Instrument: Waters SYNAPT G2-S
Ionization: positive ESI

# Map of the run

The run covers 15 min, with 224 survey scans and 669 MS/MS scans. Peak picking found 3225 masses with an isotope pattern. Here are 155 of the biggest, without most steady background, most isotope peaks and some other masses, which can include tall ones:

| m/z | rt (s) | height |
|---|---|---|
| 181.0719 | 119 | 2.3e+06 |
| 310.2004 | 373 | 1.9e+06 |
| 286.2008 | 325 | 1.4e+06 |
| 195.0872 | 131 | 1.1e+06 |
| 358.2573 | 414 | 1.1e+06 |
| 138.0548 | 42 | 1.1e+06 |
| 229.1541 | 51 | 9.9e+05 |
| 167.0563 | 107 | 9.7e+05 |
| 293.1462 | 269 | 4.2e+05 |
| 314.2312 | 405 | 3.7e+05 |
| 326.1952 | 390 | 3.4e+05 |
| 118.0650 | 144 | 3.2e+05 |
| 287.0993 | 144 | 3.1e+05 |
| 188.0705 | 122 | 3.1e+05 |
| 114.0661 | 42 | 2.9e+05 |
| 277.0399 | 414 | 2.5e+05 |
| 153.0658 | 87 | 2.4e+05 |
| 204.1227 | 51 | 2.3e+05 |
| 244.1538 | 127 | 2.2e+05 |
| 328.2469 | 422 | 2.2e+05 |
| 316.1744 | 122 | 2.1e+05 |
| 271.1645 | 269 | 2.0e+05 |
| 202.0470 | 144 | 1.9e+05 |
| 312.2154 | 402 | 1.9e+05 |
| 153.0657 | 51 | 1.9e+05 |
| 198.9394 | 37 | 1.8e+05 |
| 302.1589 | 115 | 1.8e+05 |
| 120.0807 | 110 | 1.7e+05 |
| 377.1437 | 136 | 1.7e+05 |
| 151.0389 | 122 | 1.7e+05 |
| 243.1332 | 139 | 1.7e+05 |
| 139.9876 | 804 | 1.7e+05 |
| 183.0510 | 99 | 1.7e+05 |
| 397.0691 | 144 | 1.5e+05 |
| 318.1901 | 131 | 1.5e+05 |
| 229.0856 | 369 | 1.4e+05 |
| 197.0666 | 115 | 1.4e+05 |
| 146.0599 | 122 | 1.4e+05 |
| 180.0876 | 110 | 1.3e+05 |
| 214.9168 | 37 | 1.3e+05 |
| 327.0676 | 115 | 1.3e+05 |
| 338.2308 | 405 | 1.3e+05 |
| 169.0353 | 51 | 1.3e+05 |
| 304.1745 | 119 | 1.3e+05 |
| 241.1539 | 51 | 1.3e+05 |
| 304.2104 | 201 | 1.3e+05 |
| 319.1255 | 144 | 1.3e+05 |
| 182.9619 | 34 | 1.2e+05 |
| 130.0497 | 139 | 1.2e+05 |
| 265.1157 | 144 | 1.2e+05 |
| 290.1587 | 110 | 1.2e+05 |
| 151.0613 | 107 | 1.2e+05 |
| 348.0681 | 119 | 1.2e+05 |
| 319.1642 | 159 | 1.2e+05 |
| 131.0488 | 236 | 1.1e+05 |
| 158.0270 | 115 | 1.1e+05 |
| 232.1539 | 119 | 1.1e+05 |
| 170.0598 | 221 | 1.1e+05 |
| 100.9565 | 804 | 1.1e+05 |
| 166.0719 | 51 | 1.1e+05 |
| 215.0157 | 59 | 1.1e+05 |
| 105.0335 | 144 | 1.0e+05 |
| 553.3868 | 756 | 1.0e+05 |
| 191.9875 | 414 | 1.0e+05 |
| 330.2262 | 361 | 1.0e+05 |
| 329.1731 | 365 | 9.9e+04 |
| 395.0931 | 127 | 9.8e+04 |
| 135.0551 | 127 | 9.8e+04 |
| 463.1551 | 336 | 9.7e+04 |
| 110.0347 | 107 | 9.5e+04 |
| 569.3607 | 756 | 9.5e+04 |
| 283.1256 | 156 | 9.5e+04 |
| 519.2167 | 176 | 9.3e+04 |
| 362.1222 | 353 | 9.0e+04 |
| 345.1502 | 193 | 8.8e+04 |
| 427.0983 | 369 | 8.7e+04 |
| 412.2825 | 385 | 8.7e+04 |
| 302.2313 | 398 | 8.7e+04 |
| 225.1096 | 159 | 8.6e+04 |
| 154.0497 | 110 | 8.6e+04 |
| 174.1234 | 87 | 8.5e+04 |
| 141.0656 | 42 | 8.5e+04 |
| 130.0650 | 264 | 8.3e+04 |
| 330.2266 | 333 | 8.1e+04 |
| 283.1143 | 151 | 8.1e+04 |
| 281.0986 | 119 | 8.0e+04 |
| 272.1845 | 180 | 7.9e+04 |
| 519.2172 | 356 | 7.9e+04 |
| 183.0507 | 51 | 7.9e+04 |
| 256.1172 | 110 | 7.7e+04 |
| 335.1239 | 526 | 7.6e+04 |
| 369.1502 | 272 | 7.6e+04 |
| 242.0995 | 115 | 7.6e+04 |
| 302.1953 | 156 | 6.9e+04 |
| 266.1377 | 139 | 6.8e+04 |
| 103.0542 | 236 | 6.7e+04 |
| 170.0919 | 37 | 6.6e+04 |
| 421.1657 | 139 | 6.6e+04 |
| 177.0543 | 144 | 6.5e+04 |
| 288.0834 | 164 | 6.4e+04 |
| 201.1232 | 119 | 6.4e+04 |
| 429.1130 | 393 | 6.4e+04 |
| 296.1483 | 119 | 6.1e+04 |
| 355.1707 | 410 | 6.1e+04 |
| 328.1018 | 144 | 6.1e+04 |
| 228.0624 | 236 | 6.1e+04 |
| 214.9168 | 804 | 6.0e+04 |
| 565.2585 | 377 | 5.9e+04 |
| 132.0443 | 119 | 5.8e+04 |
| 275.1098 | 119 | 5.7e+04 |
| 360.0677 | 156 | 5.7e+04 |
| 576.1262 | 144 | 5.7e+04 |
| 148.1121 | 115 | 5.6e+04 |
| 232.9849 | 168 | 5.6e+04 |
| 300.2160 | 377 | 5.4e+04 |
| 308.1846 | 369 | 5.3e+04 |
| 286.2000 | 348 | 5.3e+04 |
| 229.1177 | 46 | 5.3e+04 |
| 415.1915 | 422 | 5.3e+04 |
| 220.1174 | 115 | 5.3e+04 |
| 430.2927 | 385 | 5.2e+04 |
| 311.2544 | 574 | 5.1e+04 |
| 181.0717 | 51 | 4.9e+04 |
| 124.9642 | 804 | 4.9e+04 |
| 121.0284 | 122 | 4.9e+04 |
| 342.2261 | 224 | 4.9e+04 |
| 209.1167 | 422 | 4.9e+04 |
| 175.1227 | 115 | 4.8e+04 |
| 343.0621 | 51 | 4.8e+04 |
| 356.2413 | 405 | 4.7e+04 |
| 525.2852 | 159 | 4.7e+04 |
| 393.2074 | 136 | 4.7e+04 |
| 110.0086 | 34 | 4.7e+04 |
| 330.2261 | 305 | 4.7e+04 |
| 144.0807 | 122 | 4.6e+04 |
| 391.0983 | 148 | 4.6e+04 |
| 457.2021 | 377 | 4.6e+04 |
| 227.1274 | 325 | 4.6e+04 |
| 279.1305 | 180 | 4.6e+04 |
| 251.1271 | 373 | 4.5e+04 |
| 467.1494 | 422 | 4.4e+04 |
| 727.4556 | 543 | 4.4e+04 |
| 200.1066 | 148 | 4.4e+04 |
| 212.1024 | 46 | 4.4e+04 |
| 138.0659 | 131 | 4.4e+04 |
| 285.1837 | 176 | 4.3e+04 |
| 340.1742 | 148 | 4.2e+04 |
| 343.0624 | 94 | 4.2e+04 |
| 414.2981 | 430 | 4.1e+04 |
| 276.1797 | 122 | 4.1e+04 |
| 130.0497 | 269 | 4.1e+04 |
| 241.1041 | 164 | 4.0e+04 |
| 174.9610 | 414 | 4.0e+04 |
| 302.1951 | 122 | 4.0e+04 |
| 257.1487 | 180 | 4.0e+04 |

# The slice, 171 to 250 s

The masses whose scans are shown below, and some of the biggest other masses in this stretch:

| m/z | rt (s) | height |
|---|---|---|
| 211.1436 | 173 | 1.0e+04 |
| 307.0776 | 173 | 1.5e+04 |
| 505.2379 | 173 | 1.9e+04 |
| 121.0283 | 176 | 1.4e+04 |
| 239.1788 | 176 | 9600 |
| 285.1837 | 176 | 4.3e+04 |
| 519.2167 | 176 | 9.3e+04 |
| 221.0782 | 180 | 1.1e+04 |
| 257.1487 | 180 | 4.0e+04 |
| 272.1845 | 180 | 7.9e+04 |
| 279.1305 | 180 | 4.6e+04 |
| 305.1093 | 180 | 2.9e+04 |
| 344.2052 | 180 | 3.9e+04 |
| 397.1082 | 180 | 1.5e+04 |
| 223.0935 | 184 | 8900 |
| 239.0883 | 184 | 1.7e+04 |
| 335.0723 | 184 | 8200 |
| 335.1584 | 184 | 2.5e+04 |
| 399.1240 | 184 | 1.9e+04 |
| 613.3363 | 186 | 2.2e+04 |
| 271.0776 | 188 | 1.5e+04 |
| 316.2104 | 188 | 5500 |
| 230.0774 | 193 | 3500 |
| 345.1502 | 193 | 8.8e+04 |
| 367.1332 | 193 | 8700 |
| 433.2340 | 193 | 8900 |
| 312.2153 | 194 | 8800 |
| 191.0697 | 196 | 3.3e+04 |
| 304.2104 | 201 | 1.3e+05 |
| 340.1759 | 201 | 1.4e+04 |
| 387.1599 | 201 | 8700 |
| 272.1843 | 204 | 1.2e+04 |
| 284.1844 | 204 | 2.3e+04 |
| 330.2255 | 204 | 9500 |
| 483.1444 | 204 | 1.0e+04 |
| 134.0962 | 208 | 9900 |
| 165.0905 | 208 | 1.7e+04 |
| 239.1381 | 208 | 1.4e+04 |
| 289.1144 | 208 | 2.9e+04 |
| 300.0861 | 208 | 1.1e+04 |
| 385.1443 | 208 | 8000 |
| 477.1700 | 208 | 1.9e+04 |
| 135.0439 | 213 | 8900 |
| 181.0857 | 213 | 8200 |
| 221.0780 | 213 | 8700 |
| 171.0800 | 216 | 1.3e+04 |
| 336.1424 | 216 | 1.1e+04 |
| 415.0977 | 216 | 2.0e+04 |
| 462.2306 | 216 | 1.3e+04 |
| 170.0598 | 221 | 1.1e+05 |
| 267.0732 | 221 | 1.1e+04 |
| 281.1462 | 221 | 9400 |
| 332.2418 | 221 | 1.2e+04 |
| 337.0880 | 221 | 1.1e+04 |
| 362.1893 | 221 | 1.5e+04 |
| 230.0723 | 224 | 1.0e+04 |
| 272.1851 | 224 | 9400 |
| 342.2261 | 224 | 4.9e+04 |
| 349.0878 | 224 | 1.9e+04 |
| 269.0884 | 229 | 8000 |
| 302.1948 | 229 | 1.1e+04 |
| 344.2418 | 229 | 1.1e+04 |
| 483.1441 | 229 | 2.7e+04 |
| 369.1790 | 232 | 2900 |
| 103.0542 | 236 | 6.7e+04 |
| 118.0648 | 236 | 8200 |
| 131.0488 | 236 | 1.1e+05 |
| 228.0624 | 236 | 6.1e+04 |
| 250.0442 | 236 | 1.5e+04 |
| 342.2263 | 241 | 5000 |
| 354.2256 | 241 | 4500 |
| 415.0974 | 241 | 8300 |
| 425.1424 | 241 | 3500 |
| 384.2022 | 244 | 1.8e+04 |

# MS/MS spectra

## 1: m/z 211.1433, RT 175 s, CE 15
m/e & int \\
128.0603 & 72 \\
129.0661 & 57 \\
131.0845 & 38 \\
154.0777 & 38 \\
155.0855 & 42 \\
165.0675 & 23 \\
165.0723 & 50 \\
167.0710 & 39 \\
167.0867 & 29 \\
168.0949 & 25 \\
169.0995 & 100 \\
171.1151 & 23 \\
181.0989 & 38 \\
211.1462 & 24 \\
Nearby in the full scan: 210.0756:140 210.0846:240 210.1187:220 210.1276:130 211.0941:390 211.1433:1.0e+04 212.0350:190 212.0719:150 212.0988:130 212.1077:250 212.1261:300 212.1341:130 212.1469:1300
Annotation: Tentative composition C11H19N2O2+. This scan alone may not settle the call. Some main peaks are unassigned, so the spectrum may be mixed.

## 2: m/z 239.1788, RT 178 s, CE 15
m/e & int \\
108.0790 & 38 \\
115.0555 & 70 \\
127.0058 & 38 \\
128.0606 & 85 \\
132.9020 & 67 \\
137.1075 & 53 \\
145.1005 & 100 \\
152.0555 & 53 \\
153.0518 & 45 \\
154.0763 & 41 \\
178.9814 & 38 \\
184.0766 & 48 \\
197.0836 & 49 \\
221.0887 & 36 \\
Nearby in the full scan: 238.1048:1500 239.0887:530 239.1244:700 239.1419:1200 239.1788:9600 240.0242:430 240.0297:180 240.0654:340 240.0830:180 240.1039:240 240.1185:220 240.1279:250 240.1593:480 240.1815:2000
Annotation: Small ions: 115.0555 C9H7+.

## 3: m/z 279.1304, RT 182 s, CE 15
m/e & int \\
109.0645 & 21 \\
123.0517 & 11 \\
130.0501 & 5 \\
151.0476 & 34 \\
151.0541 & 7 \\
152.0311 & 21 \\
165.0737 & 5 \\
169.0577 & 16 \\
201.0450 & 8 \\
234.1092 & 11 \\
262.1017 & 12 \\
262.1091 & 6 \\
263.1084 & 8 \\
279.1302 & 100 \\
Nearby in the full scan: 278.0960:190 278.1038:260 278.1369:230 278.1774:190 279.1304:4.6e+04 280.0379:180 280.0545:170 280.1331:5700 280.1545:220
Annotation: Tentative composition C12H20N2NaO4+. This ion alone may not settle the call. Confidence 0.74.
Annotated peaks:
109.0645 C7H9O+
123.0517 C4H8N2NaO+
130.0501 C5H8NO3+
151.0476 C5H8N2NaO2+
151.0541 C12H7+
152.0311 C5H7NNaO3+
169.0577 C5H10N2NaO3+
234.1092 C11H17NNaO3+ (loss of CH3NO)
279.1302 C12H20N2NaO4+ precursor

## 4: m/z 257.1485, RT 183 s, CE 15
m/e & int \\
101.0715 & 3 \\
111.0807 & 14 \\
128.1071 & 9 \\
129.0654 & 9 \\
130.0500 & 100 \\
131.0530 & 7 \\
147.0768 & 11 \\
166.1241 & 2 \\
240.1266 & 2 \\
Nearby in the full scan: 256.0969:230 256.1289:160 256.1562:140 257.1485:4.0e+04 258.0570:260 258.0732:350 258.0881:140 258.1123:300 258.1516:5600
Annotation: Ion C12H21N2O4+, likely [M+H]+ of C12H20N2O4; structure open. Confidence 0.94.
Annotated peaks:
111.0807 C7H11O+
128.1071 C7H14NO+
129.0654 C5H9N2O2+
130.0500 C5H8NO3+
147.0768 C5H11N2O3+
Chance of each structure for C12H20N2O4 [M+H]+:
C=CCCCCC(=O)NC(CCC(N)=O)C(=O)O (in silico) (0.08)
N(2)-[(2E)-3-methylhex-2-enoyl]-glutamine, CCCC(C)=CC(=O)NC(CCC(N)=O)C(=O)O (0.03)
something else (0.89)

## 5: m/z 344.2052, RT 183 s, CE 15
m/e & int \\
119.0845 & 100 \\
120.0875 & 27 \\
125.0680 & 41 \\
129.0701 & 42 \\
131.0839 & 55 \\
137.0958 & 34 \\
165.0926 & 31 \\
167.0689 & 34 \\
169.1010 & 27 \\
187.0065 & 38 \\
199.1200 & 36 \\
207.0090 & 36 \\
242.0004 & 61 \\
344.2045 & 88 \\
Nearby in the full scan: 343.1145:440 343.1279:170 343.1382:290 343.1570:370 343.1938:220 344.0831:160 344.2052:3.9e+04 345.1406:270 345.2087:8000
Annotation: Tentative composition C17H30NO6+. This scan alone may not settle the call.

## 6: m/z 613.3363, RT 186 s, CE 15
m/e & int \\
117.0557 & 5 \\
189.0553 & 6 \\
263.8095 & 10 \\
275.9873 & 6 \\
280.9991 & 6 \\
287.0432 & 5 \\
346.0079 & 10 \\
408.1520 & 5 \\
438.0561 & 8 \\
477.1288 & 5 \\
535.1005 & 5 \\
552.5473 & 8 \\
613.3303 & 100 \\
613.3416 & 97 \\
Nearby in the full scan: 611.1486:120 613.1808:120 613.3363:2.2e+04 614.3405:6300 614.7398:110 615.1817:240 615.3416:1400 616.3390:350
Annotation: Tentative composition C26H54NaO14+. This ion alone may not settle the call.

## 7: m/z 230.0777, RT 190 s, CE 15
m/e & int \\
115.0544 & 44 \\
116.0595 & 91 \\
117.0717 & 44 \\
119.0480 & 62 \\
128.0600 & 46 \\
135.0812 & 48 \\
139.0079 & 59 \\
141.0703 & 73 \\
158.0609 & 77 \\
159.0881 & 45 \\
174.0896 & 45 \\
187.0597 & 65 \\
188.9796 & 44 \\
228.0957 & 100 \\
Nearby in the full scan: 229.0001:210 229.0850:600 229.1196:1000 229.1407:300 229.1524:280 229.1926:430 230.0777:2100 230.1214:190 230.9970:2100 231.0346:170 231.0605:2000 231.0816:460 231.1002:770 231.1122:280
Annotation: Small ions: 115.0544 C9H7+. The spectrum may be mixed.

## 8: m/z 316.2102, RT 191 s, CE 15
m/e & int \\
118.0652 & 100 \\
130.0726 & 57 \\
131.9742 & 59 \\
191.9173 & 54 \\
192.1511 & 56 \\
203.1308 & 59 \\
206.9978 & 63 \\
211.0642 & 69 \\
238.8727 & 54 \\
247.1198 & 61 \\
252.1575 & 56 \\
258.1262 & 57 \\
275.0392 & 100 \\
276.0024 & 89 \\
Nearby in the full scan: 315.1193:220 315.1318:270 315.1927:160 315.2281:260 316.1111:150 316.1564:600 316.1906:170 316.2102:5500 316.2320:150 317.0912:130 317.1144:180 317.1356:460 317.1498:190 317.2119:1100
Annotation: Tentative composition C16H30NO5+. This scan alone may not settle the call. Some main peaks are unassigned, so the spectrum may be mixed.

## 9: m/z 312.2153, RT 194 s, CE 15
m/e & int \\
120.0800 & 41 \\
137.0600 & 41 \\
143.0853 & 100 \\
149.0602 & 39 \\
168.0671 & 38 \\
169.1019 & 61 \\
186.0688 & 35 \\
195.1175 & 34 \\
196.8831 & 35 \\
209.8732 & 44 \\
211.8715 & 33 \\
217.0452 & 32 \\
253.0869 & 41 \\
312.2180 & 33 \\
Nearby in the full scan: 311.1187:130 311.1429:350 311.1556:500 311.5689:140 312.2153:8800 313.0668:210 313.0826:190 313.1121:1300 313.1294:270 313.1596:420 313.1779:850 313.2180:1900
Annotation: Tentative composition C17H30NO4+. This scan alone may not settle the call. Some main peaks are unassigned, so the spectrum may be mixed.

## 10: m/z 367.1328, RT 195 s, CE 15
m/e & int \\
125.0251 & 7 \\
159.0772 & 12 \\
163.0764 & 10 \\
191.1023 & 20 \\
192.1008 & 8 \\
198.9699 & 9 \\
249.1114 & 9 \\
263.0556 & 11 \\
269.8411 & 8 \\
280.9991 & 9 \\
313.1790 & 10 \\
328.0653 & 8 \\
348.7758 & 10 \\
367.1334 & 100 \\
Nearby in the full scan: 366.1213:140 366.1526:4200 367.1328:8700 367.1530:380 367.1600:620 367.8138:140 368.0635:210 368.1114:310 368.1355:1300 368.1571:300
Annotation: Neutral losses: C6H8O6 to 191.1023.

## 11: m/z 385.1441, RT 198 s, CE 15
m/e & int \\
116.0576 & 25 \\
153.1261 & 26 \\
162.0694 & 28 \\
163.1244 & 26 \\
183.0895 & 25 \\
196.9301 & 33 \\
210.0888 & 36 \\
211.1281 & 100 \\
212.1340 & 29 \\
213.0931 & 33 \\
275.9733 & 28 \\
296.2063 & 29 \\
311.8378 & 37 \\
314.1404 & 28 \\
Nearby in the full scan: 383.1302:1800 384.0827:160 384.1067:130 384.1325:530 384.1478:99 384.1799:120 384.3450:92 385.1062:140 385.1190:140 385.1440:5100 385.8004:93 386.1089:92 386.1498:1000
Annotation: Ion formula C16H26NaO9+; adduct and structure open. This scan alone may not settle the call. Some main peaks are unassigned, so the spectrum may be mixed.

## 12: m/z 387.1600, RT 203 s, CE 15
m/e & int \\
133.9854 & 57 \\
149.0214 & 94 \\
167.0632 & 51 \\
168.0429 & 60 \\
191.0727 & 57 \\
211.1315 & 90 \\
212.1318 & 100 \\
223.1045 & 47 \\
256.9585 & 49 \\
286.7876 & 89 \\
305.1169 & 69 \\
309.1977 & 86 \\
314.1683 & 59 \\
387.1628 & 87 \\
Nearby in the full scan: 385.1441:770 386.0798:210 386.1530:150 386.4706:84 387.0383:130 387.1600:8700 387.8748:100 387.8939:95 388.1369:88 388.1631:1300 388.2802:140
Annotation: Ion formula C16H28NaO9+; adduct and structure open. This scan alone may not settle the call. Some main peaks are unassigned, so the spectrum may be mixed.

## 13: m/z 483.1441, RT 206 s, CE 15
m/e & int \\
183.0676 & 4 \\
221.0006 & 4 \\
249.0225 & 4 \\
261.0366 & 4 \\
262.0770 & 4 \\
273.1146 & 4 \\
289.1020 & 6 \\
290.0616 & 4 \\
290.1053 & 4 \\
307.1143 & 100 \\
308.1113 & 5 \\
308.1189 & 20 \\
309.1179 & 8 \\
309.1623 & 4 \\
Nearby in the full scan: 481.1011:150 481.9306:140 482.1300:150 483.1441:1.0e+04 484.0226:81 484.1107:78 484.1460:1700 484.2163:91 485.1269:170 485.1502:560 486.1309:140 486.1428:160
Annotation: Tentative composition C20H28NaO12+. This scan alone may not settle the call. Confidence 0.75.
Annotated peaks:
273.1146 C16H17O4+
307.1143 C14H20NaO6+

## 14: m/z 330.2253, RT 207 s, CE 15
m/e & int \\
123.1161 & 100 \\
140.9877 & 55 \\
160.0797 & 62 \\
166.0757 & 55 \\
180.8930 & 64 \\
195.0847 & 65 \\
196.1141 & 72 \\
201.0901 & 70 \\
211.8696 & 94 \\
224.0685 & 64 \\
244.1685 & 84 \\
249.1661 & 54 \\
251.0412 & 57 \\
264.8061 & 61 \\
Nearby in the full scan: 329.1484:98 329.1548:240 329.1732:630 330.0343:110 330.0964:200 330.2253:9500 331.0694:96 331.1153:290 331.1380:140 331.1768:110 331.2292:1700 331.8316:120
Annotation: Tentative composition C17H32NO5+. This scan alone may not settle the call. Some main peaks are unassigned, so the spectrum may be mixed.

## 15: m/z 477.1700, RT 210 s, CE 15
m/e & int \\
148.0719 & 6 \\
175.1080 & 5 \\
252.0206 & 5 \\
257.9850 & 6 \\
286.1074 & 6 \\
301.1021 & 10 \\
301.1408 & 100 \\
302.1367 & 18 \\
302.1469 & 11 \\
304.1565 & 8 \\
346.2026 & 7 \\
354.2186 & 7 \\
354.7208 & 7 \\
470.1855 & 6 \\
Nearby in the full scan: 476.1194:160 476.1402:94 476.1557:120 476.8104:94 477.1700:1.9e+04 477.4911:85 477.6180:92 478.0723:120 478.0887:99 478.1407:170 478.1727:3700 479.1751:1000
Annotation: Tentatively alpha-CEHC glucuronide, Cc1c(C)c2c(c(C)c1OC1OC(C(=O)O)C(O)C(O)C1O)CCC(C)(CCC(=O)O)O2 or a related isomer (C22H30O10, [M+Na]+). This scan alone may not settle the call. Confidence 0.53.
Annotated peaks:
175.1080 C10H16NaO+
301.1408 C16H22NaO4+
Chance of each structure for C22H30O10 [M+Na]+:
alpha-CEHC glucuronide, Cc1c(C)c2c(c(C)c1OC1OC(C(=O)O)C(O)C(O)C1O)CCC(C)(CCC(=O)O)O2 (0.24)
something else (0.76)

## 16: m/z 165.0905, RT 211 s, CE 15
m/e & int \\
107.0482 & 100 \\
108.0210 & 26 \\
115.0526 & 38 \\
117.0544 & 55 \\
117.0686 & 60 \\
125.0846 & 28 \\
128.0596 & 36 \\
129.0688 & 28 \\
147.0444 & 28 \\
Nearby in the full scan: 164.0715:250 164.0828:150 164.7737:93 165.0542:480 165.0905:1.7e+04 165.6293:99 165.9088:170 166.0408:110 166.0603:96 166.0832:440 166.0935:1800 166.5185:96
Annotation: Ion formula C10H13O2+; adduct and structure open. Confidence 0.97.
Annotated peaks:
107.0482 C7H7O+ (loss of C3H6O)
117.0686 C9H9+ (loss of CH4O2)
129.0688 C10H9+ (loss of 2 H2O)
Chance of each structure for C10H12O2 [M+H]+:
1-(3-phenyloxiran-2-yl)ethan-1-ol, CC(O)C1OC1c1ccccc1 (0.11)
10-hydroxy-4,6-decadiyn-3-one, CCC(=O)C#CC#CCCCO (0.04)
something else (0.85)

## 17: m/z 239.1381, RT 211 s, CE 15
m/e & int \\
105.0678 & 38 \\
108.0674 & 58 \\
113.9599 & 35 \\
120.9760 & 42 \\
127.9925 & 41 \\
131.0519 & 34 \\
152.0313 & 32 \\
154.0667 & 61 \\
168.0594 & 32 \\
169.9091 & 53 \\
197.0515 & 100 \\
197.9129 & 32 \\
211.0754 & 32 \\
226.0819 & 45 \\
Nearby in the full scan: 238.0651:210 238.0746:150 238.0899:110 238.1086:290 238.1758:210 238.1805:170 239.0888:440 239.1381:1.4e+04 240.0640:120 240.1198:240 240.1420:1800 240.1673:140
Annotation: Ion formula C12H19N2O3+; adduct and structure open. This scan alone may not settle the call. Some main peaks are unassigned, so the spectrum may be mixed.

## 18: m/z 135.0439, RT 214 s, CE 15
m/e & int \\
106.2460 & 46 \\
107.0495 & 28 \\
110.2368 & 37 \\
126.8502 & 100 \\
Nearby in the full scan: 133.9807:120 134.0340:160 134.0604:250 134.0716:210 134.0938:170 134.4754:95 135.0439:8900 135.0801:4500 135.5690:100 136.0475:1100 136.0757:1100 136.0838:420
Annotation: Tentative composition C8H7O2+. This scan alone may not settle the call. Some main peaks are unassigned, so the spectrum may be mixed.

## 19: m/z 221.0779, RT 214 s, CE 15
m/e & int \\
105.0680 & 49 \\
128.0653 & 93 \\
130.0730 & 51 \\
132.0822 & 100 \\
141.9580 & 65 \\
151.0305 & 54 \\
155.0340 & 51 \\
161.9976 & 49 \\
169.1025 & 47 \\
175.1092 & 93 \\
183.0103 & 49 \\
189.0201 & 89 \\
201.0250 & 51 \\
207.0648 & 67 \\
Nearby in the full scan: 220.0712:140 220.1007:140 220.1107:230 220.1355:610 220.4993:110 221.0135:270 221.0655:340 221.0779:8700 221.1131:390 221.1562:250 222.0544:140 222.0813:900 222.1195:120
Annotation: Tentative composition C10H14NaO4+. This ion alone may not settle the call. Some main peaks are unassigned, so the spectrum may be mixed.

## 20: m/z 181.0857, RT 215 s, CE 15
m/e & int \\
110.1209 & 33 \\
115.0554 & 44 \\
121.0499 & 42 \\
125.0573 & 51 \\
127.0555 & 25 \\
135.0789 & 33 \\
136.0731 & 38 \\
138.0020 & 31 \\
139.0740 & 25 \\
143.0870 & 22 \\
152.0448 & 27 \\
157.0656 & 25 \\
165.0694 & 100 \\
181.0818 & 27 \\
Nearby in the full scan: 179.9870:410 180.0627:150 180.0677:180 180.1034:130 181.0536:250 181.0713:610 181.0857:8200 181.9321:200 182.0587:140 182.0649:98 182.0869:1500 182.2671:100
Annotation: Tentative composition C10H13O3+. Some main peaks are unassigned, so the spectrum may be mixed.

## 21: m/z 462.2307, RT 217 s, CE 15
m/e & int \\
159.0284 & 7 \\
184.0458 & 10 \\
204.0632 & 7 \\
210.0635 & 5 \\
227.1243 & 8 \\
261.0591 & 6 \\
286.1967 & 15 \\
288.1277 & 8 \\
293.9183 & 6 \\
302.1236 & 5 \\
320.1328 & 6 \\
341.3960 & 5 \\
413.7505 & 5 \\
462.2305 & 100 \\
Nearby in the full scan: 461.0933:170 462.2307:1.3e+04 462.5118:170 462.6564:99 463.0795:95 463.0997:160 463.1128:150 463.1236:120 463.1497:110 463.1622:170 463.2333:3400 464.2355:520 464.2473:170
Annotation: Neutral losses: C6H8O6 to 286.1967. Formula candidates: C19H37NNaO10+ 0.13.

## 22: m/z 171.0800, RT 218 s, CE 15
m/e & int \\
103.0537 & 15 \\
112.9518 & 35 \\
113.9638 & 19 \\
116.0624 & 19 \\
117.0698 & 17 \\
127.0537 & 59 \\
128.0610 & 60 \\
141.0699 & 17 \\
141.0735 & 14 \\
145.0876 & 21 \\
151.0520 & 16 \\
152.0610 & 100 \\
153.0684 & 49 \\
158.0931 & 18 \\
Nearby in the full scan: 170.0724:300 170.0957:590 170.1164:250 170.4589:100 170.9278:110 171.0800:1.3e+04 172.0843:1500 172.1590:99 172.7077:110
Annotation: Ion C12H11O+, likely [M+H]+ of C12H10O; structure open. Confidence 0.85.
Annotated peaks:
103.0537 C8H7+ (loss of C4H4O)
117.0698 C9H9+ (loss of C3H2O)
127.0537 C10H7+ (loss of C2H4O)
141.0699 C11H9+ (loss of CH2O)

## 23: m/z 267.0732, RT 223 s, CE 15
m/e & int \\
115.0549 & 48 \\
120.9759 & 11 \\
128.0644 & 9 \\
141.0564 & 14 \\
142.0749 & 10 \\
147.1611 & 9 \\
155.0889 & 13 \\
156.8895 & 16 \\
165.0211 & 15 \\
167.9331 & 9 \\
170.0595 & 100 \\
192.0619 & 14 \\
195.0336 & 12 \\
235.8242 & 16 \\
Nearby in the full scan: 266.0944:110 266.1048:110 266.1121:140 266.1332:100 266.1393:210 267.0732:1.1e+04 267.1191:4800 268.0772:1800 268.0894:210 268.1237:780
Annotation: Tentative composition C13H12N2NaO3+. This scan alone may not settle the call. Confidence 0.76.
Annotated peaks:
115.0549 C9H7+
170.0595 C11H8NO+ (loss of C2H4NNaO2)
Chance of each structure for C13H12N2O3 [M+Na]+:
2-[3-(1H-indol-2-yl)prop-2-enoylamino]acetic acid, O=C(O)CNC(=O)C=Cc1cc2ccccc2[nH]1 (0.11)
Indolyl-3-acryloylglycine, O=C(O)CNC(=O)C=Cc1c[nH]c2ccccc12 (0.04)
something else (0.85)

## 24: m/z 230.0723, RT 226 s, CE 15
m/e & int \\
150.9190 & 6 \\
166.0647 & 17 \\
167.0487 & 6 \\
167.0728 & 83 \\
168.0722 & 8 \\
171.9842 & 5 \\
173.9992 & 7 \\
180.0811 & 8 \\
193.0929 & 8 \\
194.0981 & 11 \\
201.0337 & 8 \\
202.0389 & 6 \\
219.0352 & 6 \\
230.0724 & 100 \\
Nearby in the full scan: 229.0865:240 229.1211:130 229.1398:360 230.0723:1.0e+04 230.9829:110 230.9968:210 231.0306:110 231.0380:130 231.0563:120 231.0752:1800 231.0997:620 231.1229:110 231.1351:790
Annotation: Ion formula C14H13ClN+; adduct and structure open. This scan alone may not settle the call. Confidence 0.98.
Annotated peaks:
166.0647 C12H8N+ (loss of C2H5Cl)
180.0811 C13H10N+ (loss of CH3Cl)
194.0981 C14H12N+ (loss of HCl)
230.0724 C14H13ClN+ precursor
Chance of each structure for C14H14ClNO [M+H-H2O]+:
3-(4-chlorophenyl)-3-pyridin-2-ylpropan-1-ol, OCCC(c1ccc(Cl)cc1)c1ccccn1 (0.17)
something else (0.83)

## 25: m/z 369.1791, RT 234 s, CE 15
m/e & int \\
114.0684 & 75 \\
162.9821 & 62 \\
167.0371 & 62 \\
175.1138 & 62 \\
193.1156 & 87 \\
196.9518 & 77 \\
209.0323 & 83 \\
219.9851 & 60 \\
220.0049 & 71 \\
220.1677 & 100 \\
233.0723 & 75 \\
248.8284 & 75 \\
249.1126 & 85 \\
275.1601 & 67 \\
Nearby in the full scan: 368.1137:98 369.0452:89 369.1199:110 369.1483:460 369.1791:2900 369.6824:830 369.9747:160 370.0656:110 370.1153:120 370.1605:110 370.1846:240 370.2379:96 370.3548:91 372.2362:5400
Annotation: Tentative composition C21H25N2O4+. This scan alone may not settle the call. Some main peaks are unassigned, so the spectrum may be mixed.

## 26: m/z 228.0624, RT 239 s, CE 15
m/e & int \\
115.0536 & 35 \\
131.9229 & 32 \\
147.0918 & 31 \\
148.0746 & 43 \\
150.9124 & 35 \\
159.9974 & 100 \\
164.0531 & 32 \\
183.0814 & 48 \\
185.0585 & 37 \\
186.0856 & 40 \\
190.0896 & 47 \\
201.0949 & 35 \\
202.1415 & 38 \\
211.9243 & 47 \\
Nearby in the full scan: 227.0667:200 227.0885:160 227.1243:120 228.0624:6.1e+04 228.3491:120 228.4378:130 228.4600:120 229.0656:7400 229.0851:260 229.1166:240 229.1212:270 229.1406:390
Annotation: Tentative composition C8H11N4O2S+. The selected precursor is its M+1 isotope peak.

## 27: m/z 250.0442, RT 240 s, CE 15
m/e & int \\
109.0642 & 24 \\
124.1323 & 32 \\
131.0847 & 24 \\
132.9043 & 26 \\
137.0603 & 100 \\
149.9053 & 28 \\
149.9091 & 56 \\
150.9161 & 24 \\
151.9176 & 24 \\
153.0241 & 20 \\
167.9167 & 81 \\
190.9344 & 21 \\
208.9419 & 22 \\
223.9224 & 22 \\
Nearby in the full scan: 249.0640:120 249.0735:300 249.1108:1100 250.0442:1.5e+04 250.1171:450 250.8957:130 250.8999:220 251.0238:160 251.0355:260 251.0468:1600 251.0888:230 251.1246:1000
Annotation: Not annotated.

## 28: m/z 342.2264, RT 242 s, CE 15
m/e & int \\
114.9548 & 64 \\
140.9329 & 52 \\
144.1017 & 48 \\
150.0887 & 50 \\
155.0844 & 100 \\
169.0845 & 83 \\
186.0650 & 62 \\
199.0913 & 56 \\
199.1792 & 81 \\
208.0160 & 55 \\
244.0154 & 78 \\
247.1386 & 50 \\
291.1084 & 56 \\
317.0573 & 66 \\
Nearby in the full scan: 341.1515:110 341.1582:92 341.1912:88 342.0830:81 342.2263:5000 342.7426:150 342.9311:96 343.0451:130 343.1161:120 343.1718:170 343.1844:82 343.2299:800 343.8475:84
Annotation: No confident match or formula.

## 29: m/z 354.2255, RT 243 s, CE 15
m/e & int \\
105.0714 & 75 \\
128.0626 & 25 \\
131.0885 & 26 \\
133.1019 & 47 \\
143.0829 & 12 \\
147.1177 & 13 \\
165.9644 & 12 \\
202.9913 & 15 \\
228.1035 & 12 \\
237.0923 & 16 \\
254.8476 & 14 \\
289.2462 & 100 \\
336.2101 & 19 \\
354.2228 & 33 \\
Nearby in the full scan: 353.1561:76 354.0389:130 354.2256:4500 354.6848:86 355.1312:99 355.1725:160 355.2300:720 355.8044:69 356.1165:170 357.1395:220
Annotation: Tentative composition C19H32NO5+. This scan alone may not settle the call. Some main peaks are unassigned, so the spectrum may be mixed.

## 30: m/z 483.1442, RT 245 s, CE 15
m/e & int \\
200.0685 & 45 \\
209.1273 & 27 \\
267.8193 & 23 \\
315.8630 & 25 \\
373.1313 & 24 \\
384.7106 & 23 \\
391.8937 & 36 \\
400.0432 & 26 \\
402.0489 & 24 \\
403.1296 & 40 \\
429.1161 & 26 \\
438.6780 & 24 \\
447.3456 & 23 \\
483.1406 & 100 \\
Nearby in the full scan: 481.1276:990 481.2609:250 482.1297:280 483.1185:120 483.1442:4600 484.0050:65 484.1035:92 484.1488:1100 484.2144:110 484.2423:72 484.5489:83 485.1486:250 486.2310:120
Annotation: Neutral losses: 3 H2O to 429.1161.

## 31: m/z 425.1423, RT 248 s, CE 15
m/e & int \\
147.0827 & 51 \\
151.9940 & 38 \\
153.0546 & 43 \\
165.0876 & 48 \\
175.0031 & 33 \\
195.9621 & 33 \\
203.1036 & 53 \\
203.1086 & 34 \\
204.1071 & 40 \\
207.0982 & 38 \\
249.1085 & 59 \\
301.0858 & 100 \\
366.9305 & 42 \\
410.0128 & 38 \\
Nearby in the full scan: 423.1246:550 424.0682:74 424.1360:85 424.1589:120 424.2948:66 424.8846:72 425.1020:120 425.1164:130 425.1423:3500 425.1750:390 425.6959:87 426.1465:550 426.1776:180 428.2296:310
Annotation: Tentative composition C20H25O10+. This scan alone may not settle the call. Some main peaks are unassigned, so the spectrum may be mixed.

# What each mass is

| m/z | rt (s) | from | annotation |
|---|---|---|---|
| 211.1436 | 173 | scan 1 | tentatively C11H19N2O2+ (the spectrum may be mixed) |
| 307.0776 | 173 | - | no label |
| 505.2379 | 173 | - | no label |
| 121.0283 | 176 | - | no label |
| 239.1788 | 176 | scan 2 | no label |
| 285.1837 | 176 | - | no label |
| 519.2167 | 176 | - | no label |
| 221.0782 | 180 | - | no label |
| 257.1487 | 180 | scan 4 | probably C12H20N2O4 [M+H]+ |
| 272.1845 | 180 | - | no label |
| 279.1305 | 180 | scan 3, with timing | probably [M+Na]+ of the molecule that gives 257.1487 (C12H20N2O4) |
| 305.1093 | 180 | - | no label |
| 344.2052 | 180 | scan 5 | tentatively C17H30NO6+ |
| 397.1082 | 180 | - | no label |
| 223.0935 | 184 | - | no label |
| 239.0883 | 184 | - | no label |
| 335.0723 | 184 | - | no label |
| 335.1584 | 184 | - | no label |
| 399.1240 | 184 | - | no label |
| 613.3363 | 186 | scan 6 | tentatively C26H54NaO14+ |
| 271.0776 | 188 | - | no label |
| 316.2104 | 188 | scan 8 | tentatively C16H30NO5+ (the spectrum may be mixed) |
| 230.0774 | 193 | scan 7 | no label |
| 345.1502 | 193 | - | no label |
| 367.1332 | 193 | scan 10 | no label |
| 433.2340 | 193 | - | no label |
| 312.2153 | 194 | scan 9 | tentatively C17H30NO4+ (the spectrum may be mixed) |
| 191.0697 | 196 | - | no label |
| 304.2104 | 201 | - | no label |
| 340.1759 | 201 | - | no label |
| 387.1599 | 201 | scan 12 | probably C16H28NaO9+ (the spectrum may be mixed) |
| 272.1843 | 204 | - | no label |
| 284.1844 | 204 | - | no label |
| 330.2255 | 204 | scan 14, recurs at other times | tentatively C17H32NO5+ (the spectrum may be mixed) (perhaps background, or a peak's tail) |
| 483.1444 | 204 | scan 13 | tentatively C20H28NaO12+ |
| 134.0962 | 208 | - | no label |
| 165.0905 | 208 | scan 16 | C10H13O2+ |
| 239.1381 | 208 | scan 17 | probably C12H19N2O3+ (the spectrum may be mixed) |
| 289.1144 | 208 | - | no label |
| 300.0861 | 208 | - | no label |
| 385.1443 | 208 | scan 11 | probably C16H26NaO9+ (the spectrum may be mixed) |
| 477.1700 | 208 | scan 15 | tentatively alpha-CEHC glucuronide or an isomer, C22H30O10 [M+Na]+ |
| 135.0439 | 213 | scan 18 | tentatively C8H7O2+ (the spectrum may be mixed) |
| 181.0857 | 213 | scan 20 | tentatively C10H13O3+ (the spectrum may be mixed) |
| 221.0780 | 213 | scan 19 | tentatively C10H14NaO4+ (the spectrum may be mixed) |
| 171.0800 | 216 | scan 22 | probably C12H10O [M+H]+ |
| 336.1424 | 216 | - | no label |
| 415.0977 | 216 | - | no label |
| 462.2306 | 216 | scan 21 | no label |
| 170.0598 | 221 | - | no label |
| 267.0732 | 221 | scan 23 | tentatively C13H12N2NaO3+ |
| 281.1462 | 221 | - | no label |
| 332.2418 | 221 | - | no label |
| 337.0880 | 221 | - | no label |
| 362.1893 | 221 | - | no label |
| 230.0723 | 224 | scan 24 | probably C14H13ClN+ |
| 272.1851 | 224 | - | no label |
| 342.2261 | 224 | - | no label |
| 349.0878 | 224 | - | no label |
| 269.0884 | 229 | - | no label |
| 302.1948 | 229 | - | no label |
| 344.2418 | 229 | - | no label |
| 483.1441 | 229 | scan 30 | no label |
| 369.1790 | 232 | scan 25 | tentatively C21H25N2O4+ (the spectrum may be mixed) |
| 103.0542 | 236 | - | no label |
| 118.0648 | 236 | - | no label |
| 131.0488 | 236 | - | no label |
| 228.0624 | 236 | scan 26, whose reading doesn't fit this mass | no label |
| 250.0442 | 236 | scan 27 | no label |
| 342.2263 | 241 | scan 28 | no label |
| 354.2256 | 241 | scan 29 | tentatively C19H32NO5+ (the spectrum may be mixed) |
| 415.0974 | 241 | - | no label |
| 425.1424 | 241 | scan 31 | tentatively C20H25O10+ (the spectrum may be mixed) |
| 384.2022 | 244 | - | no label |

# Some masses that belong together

- At 180 s, 2 masses probably come from one molecule, C12H20N2O4: 257.1487 [M+H]+ and 279.1305 [M+Na]+.